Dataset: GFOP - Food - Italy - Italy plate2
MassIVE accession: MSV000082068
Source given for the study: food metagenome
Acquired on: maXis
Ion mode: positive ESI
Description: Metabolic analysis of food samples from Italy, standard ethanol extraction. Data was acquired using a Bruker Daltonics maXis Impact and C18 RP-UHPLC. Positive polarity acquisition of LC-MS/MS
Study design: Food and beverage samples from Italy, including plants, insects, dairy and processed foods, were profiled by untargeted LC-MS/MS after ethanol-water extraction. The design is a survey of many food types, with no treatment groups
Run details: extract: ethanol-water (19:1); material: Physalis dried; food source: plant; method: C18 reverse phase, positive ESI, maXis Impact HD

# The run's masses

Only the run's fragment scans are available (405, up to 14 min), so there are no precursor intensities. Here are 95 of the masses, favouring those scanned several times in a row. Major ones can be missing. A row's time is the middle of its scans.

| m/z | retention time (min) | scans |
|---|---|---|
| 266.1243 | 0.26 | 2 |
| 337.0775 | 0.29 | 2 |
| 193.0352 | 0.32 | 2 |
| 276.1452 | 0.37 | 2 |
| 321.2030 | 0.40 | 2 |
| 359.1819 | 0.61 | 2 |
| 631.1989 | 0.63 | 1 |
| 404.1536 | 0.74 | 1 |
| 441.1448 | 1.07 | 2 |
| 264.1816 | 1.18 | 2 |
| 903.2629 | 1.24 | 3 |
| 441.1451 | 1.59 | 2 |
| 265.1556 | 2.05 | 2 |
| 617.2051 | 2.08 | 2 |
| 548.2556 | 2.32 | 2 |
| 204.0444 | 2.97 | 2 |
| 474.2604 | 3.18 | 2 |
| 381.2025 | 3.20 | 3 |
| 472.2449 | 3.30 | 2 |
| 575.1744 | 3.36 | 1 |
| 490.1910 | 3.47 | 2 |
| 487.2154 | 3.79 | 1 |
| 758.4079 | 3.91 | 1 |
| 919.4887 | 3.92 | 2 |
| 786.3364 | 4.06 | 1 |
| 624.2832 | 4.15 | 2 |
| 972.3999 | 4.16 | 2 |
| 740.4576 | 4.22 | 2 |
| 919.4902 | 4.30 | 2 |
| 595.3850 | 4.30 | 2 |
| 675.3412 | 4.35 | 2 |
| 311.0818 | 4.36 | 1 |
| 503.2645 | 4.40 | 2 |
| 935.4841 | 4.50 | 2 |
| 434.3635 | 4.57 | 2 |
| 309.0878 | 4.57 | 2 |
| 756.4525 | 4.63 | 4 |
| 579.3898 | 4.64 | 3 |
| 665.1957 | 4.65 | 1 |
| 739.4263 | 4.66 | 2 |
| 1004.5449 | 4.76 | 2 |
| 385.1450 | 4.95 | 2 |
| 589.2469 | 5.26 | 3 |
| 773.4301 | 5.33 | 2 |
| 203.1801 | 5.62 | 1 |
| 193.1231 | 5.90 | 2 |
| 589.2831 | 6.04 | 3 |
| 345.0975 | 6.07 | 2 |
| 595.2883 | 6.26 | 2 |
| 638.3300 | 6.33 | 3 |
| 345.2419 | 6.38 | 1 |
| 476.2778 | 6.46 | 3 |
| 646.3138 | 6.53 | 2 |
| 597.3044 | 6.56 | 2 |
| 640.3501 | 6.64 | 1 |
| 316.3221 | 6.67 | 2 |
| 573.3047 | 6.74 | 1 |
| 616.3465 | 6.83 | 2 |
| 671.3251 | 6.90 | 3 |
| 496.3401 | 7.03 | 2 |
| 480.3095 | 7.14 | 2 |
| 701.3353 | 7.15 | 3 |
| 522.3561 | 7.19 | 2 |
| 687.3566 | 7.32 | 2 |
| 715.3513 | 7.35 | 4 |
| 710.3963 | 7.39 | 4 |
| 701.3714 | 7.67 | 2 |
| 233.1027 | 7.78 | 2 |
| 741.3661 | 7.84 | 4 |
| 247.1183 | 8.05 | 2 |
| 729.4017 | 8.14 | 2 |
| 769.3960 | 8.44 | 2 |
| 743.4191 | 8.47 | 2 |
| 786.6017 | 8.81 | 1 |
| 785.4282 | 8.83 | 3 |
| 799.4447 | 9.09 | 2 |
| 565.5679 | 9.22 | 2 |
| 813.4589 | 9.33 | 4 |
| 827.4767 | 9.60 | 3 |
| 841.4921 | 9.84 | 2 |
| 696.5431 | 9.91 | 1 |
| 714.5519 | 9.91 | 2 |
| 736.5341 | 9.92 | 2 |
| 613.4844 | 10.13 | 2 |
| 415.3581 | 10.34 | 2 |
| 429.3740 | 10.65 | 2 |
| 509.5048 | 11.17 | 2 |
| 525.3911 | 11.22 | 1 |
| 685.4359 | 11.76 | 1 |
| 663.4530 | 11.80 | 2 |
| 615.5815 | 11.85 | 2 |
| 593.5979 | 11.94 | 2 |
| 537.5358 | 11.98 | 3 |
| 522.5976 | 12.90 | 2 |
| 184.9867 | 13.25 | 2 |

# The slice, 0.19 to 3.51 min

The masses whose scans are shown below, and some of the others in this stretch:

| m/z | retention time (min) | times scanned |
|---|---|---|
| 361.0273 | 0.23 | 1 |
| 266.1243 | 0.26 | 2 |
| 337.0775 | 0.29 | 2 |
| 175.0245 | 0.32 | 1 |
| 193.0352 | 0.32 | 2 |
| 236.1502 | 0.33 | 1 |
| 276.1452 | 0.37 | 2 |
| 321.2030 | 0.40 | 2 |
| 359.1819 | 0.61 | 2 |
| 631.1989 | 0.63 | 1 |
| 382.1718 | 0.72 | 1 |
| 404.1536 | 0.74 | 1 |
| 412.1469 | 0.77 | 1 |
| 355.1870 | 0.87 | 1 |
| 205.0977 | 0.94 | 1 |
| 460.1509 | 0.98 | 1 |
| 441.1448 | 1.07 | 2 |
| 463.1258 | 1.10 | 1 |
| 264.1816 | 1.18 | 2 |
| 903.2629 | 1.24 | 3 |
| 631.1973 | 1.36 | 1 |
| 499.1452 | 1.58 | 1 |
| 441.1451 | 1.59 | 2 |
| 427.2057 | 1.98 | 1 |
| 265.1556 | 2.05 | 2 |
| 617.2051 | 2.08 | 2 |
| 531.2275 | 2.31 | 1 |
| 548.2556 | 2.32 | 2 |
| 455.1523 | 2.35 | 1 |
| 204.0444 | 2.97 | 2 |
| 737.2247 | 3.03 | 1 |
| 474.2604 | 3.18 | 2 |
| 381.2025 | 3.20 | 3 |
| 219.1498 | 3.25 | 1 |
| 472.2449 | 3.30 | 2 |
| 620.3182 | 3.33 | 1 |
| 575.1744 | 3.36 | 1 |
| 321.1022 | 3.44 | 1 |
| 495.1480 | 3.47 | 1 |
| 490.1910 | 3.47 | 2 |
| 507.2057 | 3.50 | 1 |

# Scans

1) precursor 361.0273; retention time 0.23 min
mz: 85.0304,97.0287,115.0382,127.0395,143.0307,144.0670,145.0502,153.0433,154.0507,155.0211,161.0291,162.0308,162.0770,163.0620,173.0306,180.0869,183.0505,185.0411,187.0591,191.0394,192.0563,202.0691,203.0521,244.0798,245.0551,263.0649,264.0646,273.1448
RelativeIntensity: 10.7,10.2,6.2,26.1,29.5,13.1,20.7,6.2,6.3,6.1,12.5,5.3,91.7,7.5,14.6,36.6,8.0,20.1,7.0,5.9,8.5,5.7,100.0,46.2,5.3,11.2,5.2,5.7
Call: Low-mass fragments fit 154.0507 C7H8NO3+, 144.0670 C6H10NO3+.

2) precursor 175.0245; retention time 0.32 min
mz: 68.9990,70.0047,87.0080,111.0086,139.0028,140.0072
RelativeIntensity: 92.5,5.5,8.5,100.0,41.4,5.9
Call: Ion formula C6H7O6+; adduct and structure open. Confidence 1.00.
Peak assignments: m/z 87.0080 C3H3O3+ (C3H4O3 lost); m/z 111.0086 C5H3O3+ (CH2O2 + H2O lost)

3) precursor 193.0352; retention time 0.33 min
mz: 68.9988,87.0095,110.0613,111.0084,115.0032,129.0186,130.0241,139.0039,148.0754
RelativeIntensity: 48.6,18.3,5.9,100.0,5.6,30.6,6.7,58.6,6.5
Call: Neutral formula C6H8O7 ([M+H]+); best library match Citric acid, SMILES O=C(O)CC(O)(CC(=O)O)C(=O)O.
Peak assignments: m/z 111.0084 C5H3O3+; m/z 115.0032 C4H3O4+ (C2H6O3 lost); m/z 129.0186 C5H5O4+ (CH2O2 + H2O lost)

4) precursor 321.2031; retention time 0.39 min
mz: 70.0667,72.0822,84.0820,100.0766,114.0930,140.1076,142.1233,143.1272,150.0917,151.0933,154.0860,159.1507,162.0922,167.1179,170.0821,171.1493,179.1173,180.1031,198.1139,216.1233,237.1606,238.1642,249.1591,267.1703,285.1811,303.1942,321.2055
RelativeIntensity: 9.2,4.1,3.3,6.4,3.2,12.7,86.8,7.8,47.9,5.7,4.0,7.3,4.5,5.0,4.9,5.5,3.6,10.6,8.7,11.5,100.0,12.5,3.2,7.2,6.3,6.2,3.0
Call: Ion C14H29N2O6+, likely [M+H]+ of C14H28N2O6; structure open. Confidence 0.96.
Peak assignments: m/z 100.0766 C5H10NO+; m/z 140.1076 C8H14NO+; m/z 142.1233 C8H16NO+; m/z 150.0917 C9H12NO+; m/z 159.1507 C8H19N2O+; m/z 162.0922 C10H12NO+; m/z 167.1179 C9H15N2O+; m/z 170.0821 C8H12NO3+; m/z 171.1493 C9H19N2O+; m/z 216.1233 C10H18NO4+; m/z 237.1606 C13H21N2O2+; m/z 285.1811 C14H25N2O4+ (2 H2O lost); m/z 303.1942 C14H27N2O5+ (H2O lost); m/z 321.2055 C14H29N2O6+ (precursor)

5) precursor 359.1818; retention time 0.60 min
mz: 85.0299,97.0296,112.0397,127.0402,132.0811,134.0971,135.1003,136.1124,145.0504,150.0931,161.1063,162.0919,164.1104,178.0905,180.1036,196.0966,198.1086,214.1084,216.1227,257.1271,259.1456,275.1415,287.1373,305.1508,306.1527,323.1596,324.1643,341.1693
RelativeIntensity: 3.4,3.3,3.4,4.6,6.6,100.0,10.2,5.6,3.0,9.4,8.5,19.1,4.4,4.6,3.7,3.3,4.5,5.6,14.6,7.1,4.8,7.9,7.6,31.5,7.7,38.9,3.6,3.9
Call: Ion C16H27N2O7+, likely [M+H]+ of C16H26N2O7; structure open. Confidence 0.83.
Possible structures for C16H26N2O7 [M+H]+ (probability): 0.15 O=Cc1ccc(CO)n1CCCCNCC(=O)C(O)C(O)C(O)CO (in silico); 0.85 something else
Peak assignments: m/z 127.0402 C6H7O3+; m/z 132.0811 C9H10N+; m/z 134.0971 C9H12N+; m/z 136.1124 C9H14N+; m/z 150.0931 C9H12NO+; m/z 162.0919 C10H12NO+; m/z 214.1084 C10H16NO4+; m/z 259.1456 C15H19N2O2+; m/z 275.1415 C15H19N2O3+; m/z 305.1508 C16H21N2O4+ (3 H2O lost)

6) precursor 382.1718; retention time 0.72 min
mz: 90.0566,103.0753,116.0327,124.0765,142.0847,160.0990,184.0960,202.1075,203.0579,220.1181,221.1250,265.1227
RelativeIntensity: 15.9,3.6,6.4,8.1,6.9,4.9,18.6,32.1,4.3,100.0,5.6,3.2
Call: Tentatively CC(C)(COC1OC(CO)C(O)C(O)C1O)C(O)C(=O)NCCC(=O)O or a related isomer (C15H27NO10, [M+H]+). Confidence 0.57.
Possible structures for C15H27NO10 [M+H]+ (probability): 0.24 CC(C)(COC1OC(CO)C(O)C(O)C1O)C(O)C(=O)NCCC(=O)O; 0.76 something else
Peak assignments: m/z 124.0765 C7H10NO+; m/z 202.1075 C9H16NO4+; m/z 220.1181 C9H18NO5+

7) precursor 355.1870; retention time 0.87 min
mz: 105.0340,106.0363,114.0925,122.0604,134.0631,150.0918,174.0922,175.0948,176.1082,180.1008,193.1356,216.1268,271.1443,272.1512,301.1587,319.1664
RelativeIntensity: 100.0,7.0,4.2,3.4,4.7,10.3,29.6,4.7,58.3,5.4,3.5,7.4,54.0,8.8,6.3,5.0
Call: Candidate ion formulas, none certain: C17H27N2O6+ 0.73. If right, neutral C17H26N2O6, [M+H]+. Under C17H27N2O6+: peaks explained: 319.1664 C17H23N2O4+, 272.1512 C13H22NO5+, 271.1443 C16H19N2O2+, 176.1082 C11H14NO+, 174.0922 C11H12NO+, 150.0918 C9H12NO+, 114.0925 C6H12NO+, 105.0340 C7H5O+.

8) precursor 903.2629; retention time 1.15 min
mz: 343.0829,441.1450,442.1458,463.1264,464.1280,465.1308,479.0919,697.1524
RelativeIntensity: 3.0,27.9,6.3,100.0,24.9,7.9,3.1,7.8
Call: Best ion formula, uncertain: C36H48N8NaO14S2+. This ion alone may not settle the call. Confidence 0.64.

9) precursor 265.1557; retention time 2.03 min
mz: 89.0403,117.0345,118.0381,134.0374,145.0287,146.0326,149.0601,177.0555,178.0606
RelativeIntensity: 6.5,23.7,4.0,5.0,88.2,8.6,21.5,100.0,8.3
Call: Feruloylputrescine, C14H20N2O3, [M+H]+, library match (level 2). SMILES COc1cc(C=CC(=O)NCCCCN)ccc1O.
Peak assignments: m/z 117.0345 C8H5O+; m/z 145.0287 C9H5O2+; m/z 149.0601 C9H9O2+ (*C=Cc1ccc(O)c(OC)c1); m/z 177.0555 C10H9O3+ feruloyl acylium

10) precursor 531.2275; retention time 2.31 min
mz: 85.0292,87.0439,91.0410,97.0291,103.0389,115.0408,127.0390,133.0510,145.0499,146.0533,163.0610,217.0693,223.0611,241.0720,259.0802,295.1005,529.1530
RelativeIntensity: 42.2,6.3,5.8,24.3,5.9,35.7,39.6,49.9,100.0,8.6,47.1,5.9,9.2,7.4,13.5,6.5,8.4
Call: Best ion formula, uncertain: C21H39O15+. This ion alone may not settle the call. Confidence 0.75.
Peak assignments: m/z 85.0292 C4H5O2+; m/z 87.0439 C4H7O2+; m/z 97.0291 C5H5O2+; m/z 103.0389 C4H7O3+; m/z 127.0390 C6H7O3+; m/z 133.0510 C5H9O4+; m/z 145.0499 C6H9O4+; m/z 163.0610 C6H11O5+; m/z 223.0611 C11H11O5+; m/z 241.0720 C11H13O6+

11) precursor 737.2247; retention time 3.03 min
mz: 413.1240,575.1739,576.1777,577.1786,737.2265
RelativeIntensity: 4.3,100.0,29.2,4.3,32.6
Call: Ion C32H42NaO18+, likely [M+Na]+ of C32H42O18; structure open. Confidence 0.81.
Peak assignments: m/z 413.1240 C20H22NaO8+; m/z 575.1739 C26H32NaO13+; m/z 737.2265 C32H42NaO18+ (precursor)

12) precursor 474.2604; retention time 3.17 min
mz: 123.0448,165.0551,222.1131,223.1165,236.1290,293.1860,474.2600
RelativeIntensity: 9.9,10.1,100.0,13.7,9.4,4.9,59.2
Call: Likely Di-dihydrocaffeoyl spermidine, O=C(CCc1ccc(O)c(O)c1)NCCCCNCCCNC(=O)CCc1ccc(O)c(O)c1 (C25H35N3O6, [M+H]+). Confidence 0.81. Likely class: Phenols.
Possible structures for C25H35N3O6 [M+H]+ (probability): 0.81 Di-dihydrocaffeoyl spermidine, O=C(CCc1ccc(O)c(O)c1)NCCCCNCCCNC(=O)CCc1ccc(O)c(O)c1; 0.06 NCCCCN(CCCNC(=O)CCc1ccc(O)c(O)c1)C(=O)CCc1ccc(O)c(O)c1; 0.03 NCCCNCCCCN(C(=O)CCc1ccc(O)c(O)c1)C(=O)CCc1ccc(O)c(O)c1; 0.03 NCCCN(CCCCNC(=O)CCc1ccc(O)c(O)c1)C(=O)CCc1ccc(O)c(O)c1; 0.07 something else
Peak assignments: m/z 123.0448 C7H7O2+ (*Cc1ccc(O)c(O)c1); m/z 165.0551 C9H9O3+ (*C(=O)CCc1ccc(O)c(O)c1); m/z 222.1131 C12H16NO3+ (*CCCNC(=O)CCc1ccc(O)c(O)c1); m/z 236.1290 C13H18NO3+ (*CCCCNC(=O)CCc1ccc(O)c(O)c1); m/z 474.2600 C25H36N3O6+ (precursor)

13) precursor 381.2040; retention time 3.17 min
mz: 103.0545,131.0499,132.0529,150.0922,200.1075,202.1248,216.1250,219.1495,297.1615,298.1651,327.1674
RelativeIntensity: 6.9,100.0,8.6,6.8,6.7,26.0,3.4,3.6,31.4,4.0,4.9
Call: Ion C19H29N2O6+, likely [M+H]+ of C19H28N2O6; structure open. Confidence 0.96.
Possible structures for C19H28N2O6 [M+H]+ (probability): 0.19 O=C(C=Cc1ccccc1)NCCCCNCC(=O)C(O)C(O)C(O)CO (in silico); 0.81 something else
Peak assignments: m/z 103.0545 C8H7+; m/z 131.0499 C9H7O+; m/z 150.0922 C9H12NO+; m/z 200.1075 C13H14NO+; m/z 297.1615 C18H21N2O2+

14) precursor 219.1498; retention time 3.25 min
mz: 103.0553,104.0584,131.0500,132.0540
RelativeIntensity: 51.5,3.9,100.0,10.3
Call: Ion C13H19N2O+, likely [M+H]+ of C13H18N2O; structure open. Confidence 1.00. Likely class: Cinnamic acids and derivatives.
Possible structures for C13H18N2O [M+H]+ (probability): 0.16 Cinnamoyl putrescin, NCCCCNC(=O)C=Cc1ccccc1; 0.84 something else
Peak assignments: m/z 103.0553 C8H7+; m/z 131.0500 C9H7O+ (C4H12N2 lost)

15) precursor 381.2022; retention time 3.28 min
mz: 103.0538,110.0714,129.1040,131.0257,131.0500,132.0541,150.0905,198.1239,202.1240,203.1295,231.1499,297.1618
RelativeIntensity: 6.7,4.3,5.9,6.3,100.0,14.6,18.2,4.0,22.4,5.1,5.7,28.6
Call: Ion C19H29N2O6+, likely [M+H]+ of C19H28N2O6; structure open. Confidence 0.94.
Possible structures for C19H28N2O6 [M+H]+ (probability): 0.19 O=C(C=Cc1ccccc1)NCCCCNCC(=O)C(O)C(O)C(O)CO (in silico); 0.81 something else
Peak assignments: m/z 131.0500 C9H7O+; m/z 202.1240 C13H16NO+; m/z 231.1499 C14H19N2O+; m/z 297.1618 C18H21N2O2+

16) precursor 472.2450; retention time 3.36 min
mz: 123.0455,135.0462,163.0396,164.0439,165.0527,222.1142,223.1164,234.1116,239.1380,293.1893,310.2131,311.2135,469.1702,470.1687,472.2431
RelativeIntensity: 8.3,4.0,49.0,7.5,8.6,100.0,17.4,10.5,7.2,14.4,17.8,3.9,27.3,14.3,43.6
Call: [M+H]+ of C25H33N3O6; best candidate, uncertain: O=C(C=Cc1ccc(O)c(O)c1)NCCCCNCCCNC(=O)CCc1ccc(O)c(O)c1. Confidence 0.60.
Possible structures for C25H33N3O6 [M+H]+ (probability): 0.60 O=C(C=Cc1ccc(O)c(O)c1)NCCCCNCCCNC(=O)CCc1ccc(O)c(O)c1; 0.40 something else
Peak assignments: m/z 123.0455 C7H7O2+; m/z 163.0396 C9H7O3+; m/z 222.1142 C12H16NO3+; m/z 293.1893 C19H23N3+•; m/z 310.2131 C16H28N3O3+; m/z 472.2431 C25H34N3O6+ (precursor)

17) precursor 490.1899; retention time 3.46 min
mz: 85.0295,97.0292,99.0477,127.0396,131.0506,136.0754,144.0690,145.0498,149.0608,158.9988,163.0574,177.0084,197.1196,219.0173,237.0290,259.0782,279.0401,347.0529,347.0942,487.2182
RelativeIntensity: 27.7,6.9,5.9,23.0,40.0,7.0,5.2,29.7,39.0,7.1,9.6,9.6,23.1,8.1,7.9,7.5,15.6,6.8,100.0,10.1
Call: Ion C21H32NO12+, likely [M+NH4]+ of C21H28O12; structure open. This ion alone may not settle the call. Confidence 0.77.
Peak assignments: m/z 85.0295 C4H5O2+; m/z 97.0292 C5H5O2+; m/z 127.0396 C6H7O3+; m/z 131.0506 C9H7O+; m/z 145.0498 C6H9O4+; m/z 149.0608 C9H9O2+

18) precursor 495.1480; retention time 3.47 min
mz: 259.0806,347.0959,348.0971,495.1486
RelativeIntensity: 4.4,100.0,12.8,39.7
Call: Elutes with scan 17, and together they fit one molecule, C21H28O12, as [M+NH4]+ there and [M+Na]+ here. Tentatively 1-O-Cinnamoyl-gentiobiose, O=C(C=Cc1ccccc1)OC1OC(COC2OC(CO)C(O)C(O)C2O)C(O)C(O)C1O or a related isomer (C21H28O12, [M+Na]+). Confidence 0.64. Likely class: Cinnamic acids and derivatives.
Peak assignments: m/z 259.0806 C9H16NaO7+; m/z 347.0959 C12H20NaO10+; m/z 495.1486 C21H28NaO12+ (precursor)

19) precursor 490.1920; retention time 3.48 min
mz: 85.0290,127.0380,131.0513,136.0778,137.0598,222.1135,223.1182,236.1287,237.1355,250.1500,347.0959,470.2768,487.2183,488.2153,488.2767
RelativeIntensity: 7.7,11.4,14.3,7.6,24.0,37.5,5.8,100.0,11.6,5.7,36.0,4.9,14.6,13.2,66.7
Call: Appears at about the same time as scan 18, and together they fit one molecule, C21H28O12, as [M+Na]+ there and [M+NH4]+ here. The ion is then C21H32NO12+.
Peak assignments: m/z 85.0290 C4H5O2+; m/z 137.0598 C8H9O2+; m/z 222.1135 C12H16NO3+; m/z 236.1287 C13H18NO3+; m/z 237.1355 C10H21O6+

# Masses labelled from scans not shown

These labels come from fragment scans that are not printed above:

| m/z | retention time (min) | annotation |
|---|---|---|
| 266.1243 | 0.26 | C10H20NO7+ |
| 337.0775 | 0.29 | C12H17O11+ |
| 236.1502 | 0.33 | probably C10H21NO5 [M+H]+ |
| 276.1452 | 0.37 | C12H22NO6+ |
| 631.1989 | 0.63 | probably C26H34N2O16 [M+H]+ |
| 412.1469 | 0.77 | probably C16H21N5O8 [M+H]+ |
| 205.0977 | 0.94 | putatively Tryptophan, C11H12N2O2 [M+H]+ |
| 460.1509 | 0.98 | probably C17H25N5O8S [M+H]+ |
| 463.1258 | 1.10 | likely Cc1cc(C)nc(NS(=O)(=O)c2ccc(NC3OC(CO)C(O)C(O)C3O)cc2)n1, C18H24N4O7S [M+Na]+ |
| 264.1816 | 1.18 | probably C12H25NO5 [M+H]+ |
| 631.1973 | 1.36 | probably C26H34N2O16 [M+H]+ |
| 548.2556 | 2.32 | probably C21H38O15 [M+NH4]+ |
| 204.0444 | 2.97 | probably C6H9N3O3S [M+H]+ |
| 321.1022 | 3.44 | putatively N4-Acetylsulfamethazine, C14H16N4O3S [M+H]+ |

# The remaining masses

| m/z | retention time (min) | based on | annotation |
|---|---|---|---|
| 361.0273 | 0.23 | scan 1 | unlabelled |
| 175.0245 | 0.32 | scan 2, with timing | probably [M+H-H2O]+ of the molecule that gives 193.0352 (putatively Citric acid) |
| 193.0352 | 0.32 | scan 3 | putatively Citric acid, C6H8O7 [M+H]+ |
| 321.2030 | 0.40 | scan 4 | probably C14H28N2O6 [M+H]+ |
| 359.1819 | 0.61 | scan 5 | probably C16H26N2O7 [M+H]+ |
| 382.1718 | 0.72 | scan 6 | tentatively CC(C)(COC1OC(CO)C(O)C(O)C1O)C(O)C(=O)NCCC(=O)O or an isomer, C15H27NO10 [M+H]+ |
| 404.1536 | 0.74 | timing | probably [M+Na]+ of the molecule that gives 382.1718 (C15H27NO10) |
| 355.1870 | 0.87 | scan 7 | unlabelled |
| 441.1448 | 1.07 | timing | probably [M+H]+ of the molecule that gives 463.1258 (C18H24N4O7S) |
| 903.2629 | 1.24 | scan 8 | tentatively C36H48N8NaO14S2+ |
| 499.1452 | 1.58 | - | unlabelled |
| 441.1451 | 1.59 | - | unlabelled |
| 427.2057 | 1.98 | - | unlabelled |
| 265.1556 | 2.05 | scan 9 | putatively Feruloylputrescine, C14H20N2O3 [M+H]+ |
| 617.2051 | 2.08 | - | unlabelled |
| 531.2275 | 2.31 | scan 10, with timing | probably [M+H]+ of the molecule that gives 548.2556 (C21H38O15) |
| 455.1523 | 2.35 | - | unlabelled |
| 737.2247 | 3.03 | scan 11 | probably C32H42O18 [M+Na]+ |
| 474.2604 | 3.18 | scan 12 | likely Di-dihydrocaffeoyl spermidine, C25H35N3O6 [M+H]+ |
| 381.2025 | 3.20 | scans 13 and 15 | probably C19H28N2O6 [M+H]+ |
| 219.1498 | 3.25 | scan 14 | probably C13H18N2O [M+H]+ |
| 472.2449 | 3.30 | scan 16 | tentatively O=C(C=Cc1ccc(O)c(O)c1)NCCCCNCCCNC(=O)CCc1ccc(O)c(O)c1, C25H33N3O6 [M+H]+ |
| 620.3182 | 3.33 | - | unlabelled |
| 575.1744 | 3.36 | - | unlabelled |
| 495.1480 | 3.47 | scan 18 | tentatively 1-O-Cinnamoyl-gentiobiose or an isomer, C21H28O12 [M+Na]+ |
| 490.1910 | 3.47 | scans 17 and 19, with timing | probably [M+NH4]+ of the molecule that gives 495.1480 (tentatively 1-O-Cinnamoyl-gentiobiose or an isomer) |
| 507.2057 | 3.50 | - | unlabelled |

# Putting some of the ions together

- At 0.32 min, 2 masses probably come from one molecule, putatively Citric acid (C6H8O7): 193.0352 [M+H]+ and 175.0245 [M+H-H2O]+.
- At 0.72 min, 2 masses probably come from one molecule, tentatively CC(C)(COC1OC(CO)C(O)C(O)C1O)C(O)C(=O)NCCC(=O)O or an isomer (C15H27NO10): 382.1718 [M+H]+ and 404.1536 [M+Na]+.
- At 1.10 min, 2 masses probably come from one molecule, likely Cc1cc(C)nc(NS(=O)(=O)c2ccc(NC3OC(CO)C(O)C(O)C3O)cc2)n1 (C18H24N4O7S): 463.1258 [M+Na]+ and 441.1448 [M+H]+.
- At 2.32 min, 2 masses probably come from one molecule, C21H38O15: 548.2556 [M+NH4]+ and 531.2275 [M+H]+.
- At 3.47 min, 2 masses probably come from one molecule, tentatively 1-O-Cinnamoyl-gentiobiose or an isomer (C21H28O12): 495.1480 [M+Na]+ and 490.1910 [M+NH4]+.